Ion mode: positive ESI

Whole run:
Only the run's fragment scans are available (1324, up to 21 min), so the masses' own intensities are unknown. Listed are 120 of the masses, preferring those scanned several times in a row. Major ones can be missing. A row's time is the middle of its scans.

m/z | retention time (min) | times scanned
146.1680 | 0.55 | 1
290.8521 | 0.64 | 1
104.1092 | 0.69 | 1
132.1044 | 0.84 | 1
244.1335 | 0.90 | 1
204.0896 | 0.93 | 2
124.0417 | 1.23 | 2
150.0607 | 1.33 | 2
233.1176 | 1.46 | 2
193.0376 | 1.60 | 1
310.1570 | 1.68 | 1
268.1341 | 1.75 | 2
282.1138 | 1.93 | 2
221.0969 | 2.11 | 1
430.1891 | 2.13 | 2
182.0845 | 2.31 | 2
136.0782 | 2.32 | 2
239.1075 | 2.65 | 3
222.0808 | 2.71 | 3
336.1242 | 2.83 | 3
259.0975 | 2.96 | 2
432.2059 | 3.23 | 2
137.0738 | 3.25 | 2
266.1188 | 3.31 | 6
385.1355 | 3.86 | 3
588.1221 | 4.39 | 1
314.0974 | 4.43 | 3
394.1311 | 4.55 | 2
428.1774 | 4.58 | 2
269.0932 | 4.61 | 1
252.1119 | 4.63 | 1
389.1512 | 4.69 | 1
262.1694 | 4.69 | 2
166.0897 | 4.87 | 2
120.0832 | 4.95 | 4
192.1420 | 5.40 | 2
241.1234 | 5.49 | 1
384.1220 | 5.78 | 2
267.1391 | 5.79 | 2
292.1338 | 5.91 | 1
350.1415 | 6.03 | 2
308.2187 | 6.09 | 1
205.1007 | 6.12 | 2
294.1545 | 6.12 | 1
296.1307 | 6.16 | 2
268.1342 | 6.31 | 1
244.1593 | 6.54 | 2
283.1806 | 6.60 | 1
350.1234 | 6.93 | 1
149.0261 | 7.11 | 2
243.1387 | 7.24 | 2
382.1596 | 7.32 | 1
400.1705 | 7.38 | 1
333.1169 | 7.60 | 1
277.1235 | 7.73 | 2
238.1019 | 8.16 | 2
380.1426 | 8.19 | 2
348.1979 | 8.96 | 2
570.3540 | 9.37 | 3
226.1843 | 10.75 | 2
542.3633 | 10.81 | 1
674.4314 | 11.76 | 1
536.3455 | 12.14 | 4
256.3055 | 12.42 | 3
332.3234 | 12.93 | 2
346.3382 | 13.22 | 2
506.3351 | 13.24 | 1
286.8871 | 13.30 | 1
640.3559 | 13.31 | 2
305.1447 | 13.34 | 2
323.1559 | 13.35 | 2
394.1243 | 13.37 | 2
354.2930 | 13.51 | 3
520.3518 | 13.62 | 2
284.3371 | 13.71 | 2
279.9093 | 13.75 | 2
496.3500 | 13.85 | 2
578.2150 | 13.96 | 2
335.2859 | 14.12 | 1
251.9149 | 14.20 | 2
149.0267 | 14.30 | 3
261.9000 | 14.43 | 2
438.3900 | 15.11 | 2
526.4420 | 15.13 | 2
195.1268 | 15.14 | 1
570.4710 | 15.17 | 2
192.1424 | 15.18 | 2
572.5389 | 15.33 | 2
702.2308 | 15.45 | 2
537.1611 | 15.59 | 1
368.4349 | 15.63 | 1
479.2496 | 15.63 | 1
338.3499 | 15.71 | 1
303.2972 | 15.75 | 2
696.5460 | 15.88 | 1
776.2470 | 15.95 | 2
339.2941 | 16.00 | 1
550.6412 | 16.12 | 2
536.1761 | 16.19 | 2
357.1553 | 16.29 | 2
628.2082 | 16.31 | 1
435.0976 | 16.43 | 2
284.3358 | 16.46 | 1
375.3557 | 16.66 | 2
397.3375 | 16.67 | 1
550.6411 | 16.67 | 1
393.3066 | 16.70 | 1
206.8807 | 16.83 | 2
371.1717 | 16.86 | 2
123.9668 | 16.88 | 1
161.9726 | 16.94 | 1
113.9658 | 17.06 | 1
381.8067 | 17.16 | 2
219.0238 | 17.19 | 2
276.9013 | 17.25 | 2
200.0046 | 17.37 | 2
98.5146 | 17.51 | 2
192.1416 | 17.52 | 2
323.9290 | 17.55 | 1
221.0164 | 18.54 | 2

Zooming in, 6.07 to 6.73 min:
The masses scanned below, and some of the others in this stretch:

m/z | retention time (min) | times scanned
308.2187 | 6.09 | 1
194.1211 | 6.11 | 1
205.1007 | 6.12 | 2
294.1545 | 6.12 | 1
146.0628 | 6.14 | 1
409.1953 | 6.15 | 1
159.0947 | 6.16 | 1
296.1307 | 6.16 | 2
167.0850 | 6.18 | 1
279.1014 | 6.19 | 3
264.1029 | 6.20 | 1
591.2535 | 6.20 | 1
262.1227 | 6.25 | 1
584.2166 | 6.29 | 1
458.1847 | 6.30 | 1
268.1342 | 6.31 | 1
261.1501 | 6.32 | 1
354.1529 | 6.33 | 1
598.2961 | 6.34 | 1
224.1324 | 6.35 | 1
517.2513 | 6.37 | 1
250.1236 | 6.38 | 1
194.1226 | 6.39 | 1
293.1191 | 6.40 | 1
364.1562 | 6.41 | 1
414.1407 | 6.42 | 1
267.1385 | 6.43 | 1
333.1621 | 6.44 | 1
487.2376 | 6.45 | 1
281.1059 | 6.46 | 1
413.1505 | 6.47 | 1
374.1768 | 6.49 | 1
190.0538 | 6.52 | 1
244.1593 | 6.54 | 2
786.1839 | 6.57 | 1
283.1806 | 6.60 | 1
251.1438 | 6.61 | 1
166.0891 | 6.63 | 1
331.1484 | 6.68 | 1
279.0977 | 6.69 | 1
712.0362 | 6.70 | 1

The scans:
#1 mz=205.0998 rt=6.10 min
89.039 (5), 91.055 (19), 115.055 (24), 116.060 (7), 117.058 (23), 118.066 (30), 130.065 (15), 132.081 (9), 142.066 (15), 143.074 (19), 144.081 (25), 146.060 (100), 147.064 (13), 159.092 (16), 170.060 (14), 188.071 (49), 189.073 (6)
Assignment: The ion is C11H13N2O2+. Class: Indoles and derivatives. A better scan would help confirm this.
Peaks: 89.039: C7H5+; 91.055: C7H7+; 115.055: C9H7+ (loss of C2H6N2O2); 118.066: C8H8N+ (loss of C3H5NO2); 130.065: C9H8N+ (loss of C2H5NO2); 132.081: C9H10N+ (loss of C2H3NO2); 142.066: C10H8N+ (loss of CH5NO2); 144.081: C10H10N+ (loss of CH3NO2); 146.060: C9H8NO+ (loss of C2H5NO); 159.092: C10H11N2+ (loss of CH2O2); 170.060: C11H8NO+ (loss of H2O + NH3); 188.071: C11H10NO2+ (loss of NH3)

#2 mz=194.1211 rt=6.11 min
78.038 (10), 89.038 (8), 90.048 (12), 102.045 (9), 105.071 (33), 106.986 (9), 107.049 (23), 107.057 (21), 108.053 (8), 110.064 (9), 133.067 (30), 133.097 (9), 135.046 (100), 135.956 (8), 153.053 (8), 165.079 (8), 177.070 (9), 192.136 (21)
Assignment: Ion formula probably C11H16NO2+.
Peaks: 89.038: C7H5+; 105.071: C8H9+ (loss of C3H7NO2); 107.049: C7H7O+ (loss of C4H9NO); 133.067: C9H9O+ (loss of C2H7NO); 135.046: C8H7O2+ (loss of C3H9N)

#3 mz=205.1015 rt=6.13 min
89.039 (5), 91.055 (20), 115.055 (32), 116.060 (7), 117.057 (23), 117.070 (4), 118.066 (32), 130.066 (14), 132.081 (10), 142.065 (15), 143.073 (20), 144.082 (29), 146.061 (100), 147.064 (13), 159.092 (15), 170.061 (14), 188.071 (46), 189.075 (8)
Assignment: [M+H]+ of C11H12N2O2, probably Tryptophan, NC(Cc1c[nH]c2ccccc12)C(=O)O. Class: Indoles and derivatives.
Candidates for C11H12N2O2 [M+H]+, with the chance of each: Tryptophan, NC(Cc1c[nH]c2ccccc12)C(=O)O, p=0.84; none of these, p=0.16
Peaks: 89.039: C7H5+; 91.055: C7H7+; 115.055: C9H7+ (loss of C2H6N2O2); 117.070: C9H9+ (loss of C2H4N2O2); 118.066: C8H8N+ (*c1c[nH]c2ccccc12); 130.066: C9H8N+ indolylmethyl (quinolinium); 132.081: C9H10N+ (*Cc1c[nH]c2ccccc12); 142.065: C10H8N+ (loss of CH5NO2); 144.082: C10H10N+ (loss of CH3NO2); 146.061: C9H8NO+ (loss of C2H5NO); 159.092: C10H11N2+ tryptophan immonium; 170.061: C11H8NO+ (loss of H2O + NH3); 188.071: C11H10NO2+ (loss of NH3)

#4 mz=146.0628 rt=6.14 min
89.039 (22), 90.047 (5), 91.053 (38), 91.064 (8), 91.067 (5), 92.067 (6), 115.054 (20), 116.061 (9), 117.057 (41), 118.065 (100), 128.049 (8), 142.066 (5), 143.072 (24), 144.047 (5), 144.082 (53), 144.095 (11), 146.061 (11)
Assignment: The ion is C9H8NO+. A better scan would help confirm this.
Peaks: 89.039: C7H5+ (loss of C2H3NO); 91.053: C7H7+ (loss of C2HNO); 118.065: C8H8N+ (loss of CO); 128.049: C9H6N+ (loss of H2O); 146.061: C9H8NO+ (precursor)

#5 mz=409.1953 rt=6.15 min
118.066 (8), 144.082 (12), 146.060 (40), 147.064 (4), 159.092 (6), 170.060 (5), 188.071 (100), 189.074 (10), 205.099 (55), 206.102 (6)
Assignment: Appears at about the same time as scan 3, and the two masses fit one molecule, C11H12N2O2, as [M+H]+ there and [2M+H]+ here. The ion is then C22H25N4O4+.
Peaks: 118.066: C8H8N+; 144.082: C10H10N+; 146.060: C9H8NO+; 159.092: C10H11N2+; 170.060: C11H8NO+; 188.071: C11H10NO2+; 205.099: C11H13N2O2+

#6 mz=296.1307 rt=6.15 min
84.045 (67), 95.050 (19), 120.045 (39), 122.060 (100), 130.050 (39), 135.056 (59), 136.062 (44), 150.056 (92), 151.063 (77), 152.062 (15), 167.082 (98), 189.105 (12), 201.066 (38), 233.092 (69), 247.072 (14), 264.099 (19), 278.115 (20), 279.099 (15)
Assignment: Ion C13H18N3O5+, likely [M+H]+ of C13H17N3O5; structure open.
Peaks: 84.045: C4H6NO+; 95.050: C6H7O+; 120.045: C7H6NO+; 122.060: C7H8NO+; 130.050: C5H8NO3+; 135.056: C7H7N2O+; 136.062: C4H10NO4+; 150.056: C8H8NO2+; 167.082: C8H11N2O2+; 201.066: C11H9N2O2+; 233.092: C12H13N2O3+ (loss of CH5NO2); 247.072: C12H11N2O4+; 264.099: C12H14N3O4+ (loss of CH4O); 278.115: C13H16N3O4+ (loss of H2O); 279.099: C13H15N2O5+ (loss of NH3)

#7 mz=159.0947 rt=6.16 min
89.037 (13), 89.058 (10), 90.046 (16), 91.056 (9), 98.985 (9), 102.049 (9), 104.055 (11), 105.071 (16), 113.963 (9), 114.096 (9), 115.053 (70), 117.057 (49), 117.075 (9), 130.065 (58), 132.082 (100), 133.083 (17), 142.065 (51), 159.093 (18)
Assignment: Ion formula probably C10H11N2+.
Candidates for C10H10N2 [M+H]+, with the chance of each: 1,5-Naphthalenediamine, Nc1cccc2c(N)cccc12, p=0.10; none of these, p=0.90
Peaks: 89.037: C7H5+ (loss of C3H6N2); 91.056: C7H7+ (loss of C3H4N2); 105.071: C8H9+ (loss of C2H2N2); 115.053: C9H7+ (loss of CH4N2); 130.065: C9H8N+ (loss of CH3N); 132.082: C9H10N+ (loss of HCN); 142.065: C10H8N+ (loss of NH3); 159.093: C10H11N2+ (precursor)

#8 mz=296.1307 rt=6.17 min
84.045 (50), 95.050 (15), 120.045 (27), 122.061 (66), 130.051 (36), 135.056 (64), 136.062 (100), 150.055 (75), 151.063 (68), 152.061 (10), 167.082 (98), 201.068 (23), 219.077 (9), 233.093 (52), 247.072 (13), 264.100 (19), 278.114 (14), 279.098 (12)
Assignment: Ion C13H18N3O5+, likely [M+H]+ of C13H17N3O5; structure open.
Peaks: 84.045: C4H6NO+; 95.050: C6H7O+; 120.045: C7H6NO+; 122.061: C7H8NO+; 130.051: C5H8NO3+; 135.056: C7H7N2O+; 150.055: C8H8NO2+; 167.082: C8H11N2O2+; 201.068: C11H9N2O2+; 219.077: C11H11N2O3+ (loss of C2H7NO2); 233.093: C12H13N2O3+ (loss of CH5NO2); 247.072: C12H11N2O4+; 264.100: C12H14N3O4+ (loss of CH4O); 278.114: C13H16N3O4+ (loss of H2O); 279.098: C13H15N2O5+ (loss of NH3)

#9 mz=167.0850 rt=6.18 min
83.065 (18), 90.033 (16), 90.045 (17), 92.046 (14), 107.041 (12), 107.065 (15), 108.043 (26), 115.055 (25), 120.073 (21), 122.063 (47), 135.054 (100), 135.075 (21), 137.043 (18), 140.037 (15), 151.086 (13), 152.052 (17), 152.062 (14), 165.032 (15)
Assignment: Ion formula probably C8H11N2O2+. A better scan would help confirm this. Some main peaks are unassigned, so the spectrum may be mixed.

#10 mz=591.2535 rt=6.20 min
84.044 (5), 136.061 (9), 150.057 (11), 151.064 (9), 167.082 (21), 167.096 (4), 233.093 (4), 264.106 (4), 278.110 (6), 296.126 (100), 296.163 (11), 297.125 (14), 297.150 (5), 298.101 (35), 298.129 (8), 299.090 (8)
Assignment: Comes out with scan 6, and the two masses fit one molecule, C13H17N3O5, as [M+H]+ there and [2M+H]+ here. Without that clue: Ranked ion formulas (unconfirmed): C33H36FN2O7+ 0.68; C28H39N4O8S+ 0.32. If right, neutral C33H35FN2O7, [M+H]+. If C33H36FN2O7+: assigned ions: 298.101 C21H13FN+, 150.057 C5H9FNO3+, 136.061 C4H10NO4+, 84.044 C4H6NO+.

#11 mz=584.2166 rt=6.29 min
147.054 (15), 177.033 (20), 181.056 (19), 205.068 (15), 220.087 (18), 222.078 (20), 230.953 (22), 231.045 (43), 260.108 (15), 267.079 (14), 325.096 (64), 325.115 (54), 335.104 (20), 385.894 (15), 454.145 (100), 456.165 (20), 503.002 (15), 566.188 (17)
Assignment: Precursor loses C12H20O10 to 260.108. Ranked ion formulas (unconfirmed): C23H39NO14P+ 0.10.

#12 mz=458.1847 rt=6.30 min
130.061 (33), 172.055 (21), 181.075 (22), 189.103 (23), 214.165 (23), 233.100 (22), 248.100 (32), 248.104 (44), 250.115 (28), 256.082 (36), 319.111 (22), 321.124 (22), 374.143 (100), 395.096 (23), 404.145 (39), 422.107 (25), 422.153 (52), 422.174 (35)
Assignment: Not annotated.

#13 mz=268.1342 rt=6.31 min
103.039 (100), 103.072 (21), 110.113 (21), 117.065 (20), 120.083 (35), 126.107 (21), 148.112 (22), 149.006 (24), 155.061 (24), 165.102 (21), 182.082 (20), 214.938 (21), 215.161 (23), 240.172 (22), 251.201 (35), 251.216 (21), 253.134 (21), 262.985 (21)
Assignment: Small ions: 117.065 C4H9N2O2+.

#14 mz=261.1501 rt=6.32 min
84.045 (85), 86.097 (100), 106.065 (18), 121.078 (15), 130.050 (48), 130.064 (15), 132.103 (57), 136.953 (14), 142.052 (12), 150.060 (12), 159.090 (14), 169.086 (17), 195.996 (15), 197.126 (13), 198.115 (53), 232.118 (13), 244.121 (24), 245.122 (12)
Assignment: Precursor loses NH3 to 244.121. Small ions: 86.097 C5H12N+, 84.045 C4H6NO+. Possible markers: 86.097 (leucine or isoleucine immonium), 84.045 (glutamate or glutamine fragment).

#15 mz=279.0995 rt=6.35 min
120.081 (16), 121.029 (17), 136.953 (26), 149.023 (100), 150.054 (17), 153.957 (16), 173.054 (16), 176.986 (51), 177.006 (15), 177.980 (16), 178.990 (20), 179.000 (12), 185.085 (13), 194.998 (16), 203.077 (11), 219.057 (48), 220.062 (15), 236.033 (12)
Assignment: Precursor loses C5H7NO3 to 150.054. Small ions: 173.054 C6H9N2O4+.

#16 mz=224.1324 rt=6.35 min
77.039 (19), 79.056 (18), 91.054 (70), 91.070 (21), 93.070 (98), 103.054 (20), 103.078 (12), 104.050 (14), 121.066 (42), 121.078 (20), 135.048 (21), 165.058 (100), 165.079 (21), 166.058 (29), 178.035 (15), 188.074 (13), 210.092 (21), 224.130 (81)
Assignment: The ion is C12H18NO3+. A better scan would help confirm this.
Peaks: 77.039: C6H5+; 79.056: C6H7+; 91.054: C7H7+; 93.070: C7H9+; 103.054: C8H7+; 104.050: C7H6N+; 121.066: C8H9O+; 224.130: C12H18NO3+ (precursor)

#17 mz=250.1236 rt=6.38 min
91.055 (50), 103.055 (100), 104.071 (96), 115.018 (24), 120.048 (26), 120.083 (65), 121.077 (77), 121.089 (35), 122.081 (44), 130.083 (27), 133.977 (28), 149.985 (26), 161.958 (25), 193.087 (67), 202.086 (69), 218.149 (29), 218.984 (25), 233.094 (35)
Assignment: Precursor loses NH3 to 233.094. Ranked ion formulas (unconfirmed): C9H20N3O3S+ 0.83; C12H16N3O3+ 0.09. If right, neutral C9H19N3O3S, [M+H]+. If C9H20N3O3S+: assigned product ions: 233.094 C9H17N2O3S+, 218.149 C9H20N3O3+, 122.081 C4H12NO3+, 121.077 C7H9N2+, 120.083 C5H14NS+, 120.048 C4H10NOS+, 104.071 C4H10NO2+, 103.055 C8H7+, 91.055 C7H7+.

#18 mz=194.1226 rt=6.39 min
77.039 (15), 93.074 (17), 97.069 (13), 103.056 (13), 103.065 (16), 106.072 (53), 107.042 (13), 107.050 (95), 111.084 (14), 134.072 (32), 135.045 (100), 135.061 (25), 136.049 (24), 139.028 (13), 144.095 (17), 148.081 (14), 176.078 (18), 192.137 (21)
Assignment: Precursor loses C2H6O to 148.081, C3H9NO2 to 103.056.

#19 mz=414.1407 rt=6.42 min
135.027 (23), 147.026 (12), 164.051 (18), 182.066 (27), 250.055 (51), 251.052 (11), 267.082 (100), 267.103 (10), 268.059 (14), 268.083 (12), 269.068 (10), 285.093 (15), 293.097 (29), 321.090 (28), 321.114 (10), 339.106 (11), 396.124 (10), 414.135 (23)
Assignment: Precursor loses H2O to 396.124, C2H5NO2 to 339.106, C5H7NO3 to 285.093.

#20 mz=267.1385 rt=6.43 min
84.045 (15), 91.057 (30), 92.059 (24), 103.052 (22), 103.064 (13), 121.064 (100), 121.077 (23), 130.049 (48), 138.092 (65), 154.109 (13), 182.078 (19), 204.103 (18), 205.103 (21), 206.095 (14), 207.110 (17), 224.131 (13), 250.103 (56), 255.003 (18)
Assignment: Precursor loses HNCO to 224.131, C5H7NO3 to 138.092, C6H10O4 to 121.077.

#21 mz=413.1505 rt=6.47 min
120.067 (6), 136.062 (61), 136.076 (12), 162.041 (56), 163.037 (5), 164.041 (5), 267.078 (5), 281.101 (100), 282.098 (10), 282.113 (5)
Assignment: Reads as metal adduct ion.

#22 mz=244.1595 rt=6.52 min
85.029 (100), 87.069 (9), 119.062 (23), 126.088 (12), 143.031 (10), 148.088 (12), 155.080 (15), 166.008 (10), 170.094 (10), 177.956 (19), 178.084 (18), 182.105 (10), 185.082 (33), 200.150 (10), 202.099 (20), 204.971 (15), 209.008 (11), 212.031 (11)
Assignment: Ion formula probably C12H22NO4+. A better scan would help confirm this. Some main peaks are unassigned, so the spectrum may be mixed.

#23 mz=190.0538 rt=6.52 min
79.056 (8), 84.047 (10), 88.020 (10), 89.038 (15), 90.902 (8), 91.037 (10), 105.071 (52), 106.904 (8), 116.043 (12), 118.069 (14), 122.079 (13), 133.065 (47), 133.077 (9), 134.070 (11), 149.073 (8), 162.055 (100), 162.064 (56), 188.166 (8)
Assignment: Ion formula probably C10H8NO3+. A better scan would help confirm this. Some main peaks are unassigned, so the spectrum may be mixed.

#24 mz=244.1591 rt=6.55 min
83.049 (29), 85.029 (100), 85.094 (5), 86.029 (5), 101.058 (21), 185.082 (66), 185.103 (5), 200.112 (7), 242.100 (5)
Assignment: Ion formula probably C12H22NO4+. A better scan would help confirm this.
Peaks: 83.049: C5H7O+; 85.029: C4H5O2+; 101.058: C5H9O2+; 185.082: C9H13O4+ (loss of C3H9N)

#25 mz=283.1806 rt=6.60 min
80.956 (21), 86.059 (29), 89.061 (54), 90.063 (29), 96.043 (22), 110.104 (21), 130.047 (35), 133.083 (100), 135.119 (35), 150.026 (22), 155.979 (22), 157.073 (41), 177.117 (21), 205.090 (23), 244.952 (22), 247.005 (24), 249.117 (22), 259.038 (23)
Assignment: Small ions: 89.061 C4H9O2+, 86.059 C4H8NO+. Possible markers: 89.061 (polyethylene glycol unit).

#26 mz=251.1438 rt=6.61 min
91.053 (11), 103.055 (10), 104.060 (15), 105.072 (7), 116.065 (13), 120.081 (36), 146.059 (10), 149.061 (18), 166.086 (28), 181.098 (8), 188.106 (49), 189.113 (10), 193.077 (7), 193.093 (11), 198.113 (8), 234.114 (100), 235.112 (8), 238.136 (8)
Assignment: Ion formula probably C13H19N2O3+. A better scan would help confirm this.
Peaks: 91.053: C7H7+; 103.055: C8H7+; 120.081: C8H10N+; 146.059: C9H8NO+; 149.061: C9H9O2+; 166.086: C9H12NO2+ (loss of C4H7NO); 181.098: C9H13N2O2+ (loss of C4H6O); 188.106: C12H14NO+ (loss of CH5NO2); 198.113: C10H16NO3+ (loss of C3H3N); 234.114: C13H16NO3+ (loss of NH3)

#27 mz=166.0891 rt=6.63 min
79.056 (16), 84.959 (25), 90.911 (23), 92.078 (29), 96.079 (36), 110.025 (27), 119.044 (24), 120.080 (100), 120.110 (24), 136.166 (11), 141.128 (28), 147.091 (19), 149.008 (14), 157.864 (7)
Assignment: Ion C9H12NO2+, likely [M+H]+ of C9H11NO2; structure open.

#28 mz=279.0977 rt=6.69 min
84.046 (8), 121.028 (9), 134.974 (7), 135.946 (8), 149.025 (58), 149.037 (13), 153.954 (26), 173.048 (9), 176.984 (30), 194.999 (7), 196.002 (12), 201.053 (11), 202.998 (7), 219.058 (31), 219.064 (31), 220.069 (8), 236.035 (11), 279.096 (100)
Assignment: Ion formula probably C18H16OP+. A better scan would help confirm this. Some main peaks are unassigned, so the spectrum may be mixed.

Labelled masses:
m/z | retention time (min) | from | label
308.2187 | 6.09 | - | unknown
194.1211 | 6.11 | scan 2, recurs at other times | tentatively C11H16NO2+ (perhaps background, or a peak's tail)
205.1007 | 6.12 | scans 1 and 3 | likely Tryptophan, C11H12N2O2 [M+H]+
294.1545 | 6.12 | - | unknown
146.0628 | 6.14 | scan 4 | probably C9H8NO+
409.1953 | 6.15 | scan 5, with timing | probably [2M+H]+ of the molecule that gives 205.1007 (likely Tryptophan)
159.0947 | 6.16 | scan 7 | tentatively C10H11N2+
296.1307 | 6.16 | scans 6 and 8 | probably C13H17N3O5 [M+H]+
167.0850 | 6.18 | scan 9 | tentatively C8H11N2O2+ (the spectrum may be mixed)
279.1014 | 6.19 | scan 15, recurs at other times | unknown (perhaps background, or a peak's tail)
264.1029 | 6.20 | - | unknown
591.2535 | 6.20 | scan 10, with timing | probably [2M+H]+ of the molecule that gives 296.1307 (C13H17N3O5)
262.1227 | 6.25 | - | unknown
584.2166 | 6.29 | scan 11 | unknown
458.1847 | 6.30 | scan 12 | unknown
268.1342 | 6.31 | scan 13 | unknown
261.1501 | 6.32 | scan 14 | unknown
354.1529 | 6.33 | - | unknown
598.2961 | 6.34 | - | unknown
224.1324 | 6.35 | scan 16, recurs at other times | probably C12H18NO3+ (perhaps background, or a peak's tail)
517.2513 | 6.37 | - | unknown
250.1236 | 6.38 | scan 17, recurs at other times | unknown (perhaps background, or a peak's tail)
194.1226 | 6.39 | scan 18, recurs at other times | unknown (perhaps background, or a peak's tail)
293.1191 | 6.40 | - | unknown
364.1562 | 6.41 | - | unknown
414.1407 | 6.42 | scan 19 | unknown
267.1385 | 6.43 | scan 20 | unknown
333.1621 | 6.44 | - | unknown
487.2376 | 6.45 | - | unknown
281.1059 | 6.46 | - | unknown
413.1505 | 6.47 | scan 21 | probably a metal adduct ion
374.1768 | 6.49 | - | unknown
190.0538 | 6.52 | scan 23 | tentatively C10H8NO3+ (the spectrum may be mixed)
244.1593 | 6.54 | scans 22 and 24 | tentatively C12H22NO4+ (the spectrum may be mixed)
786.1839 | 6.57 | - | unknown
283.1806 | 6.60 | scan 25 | unknown
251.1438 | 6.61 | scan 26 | tentatively C13H19N2O3+
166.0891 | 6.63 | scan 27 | probably C9H11NO2 [M+H]+
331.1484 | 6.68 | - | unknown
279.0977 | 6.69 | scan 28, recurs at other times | tentatively C18H16OP+ (the spectrum may be mixed) (perhaps background, or a peak's tail)
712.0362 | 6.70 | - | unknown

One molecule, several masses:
- At 6.12 min, 2 masses probably come from one molecule, likely Tryptophan (C11H12N2O2): 205.1007 [M+H]+ and 409.1953 [2M+H]+.
- At 6.16 min, 2 masses probably come from one molecule, C13H17N3O5: 296.1307 [M+H]+ and 591.2535 [2M+H]+.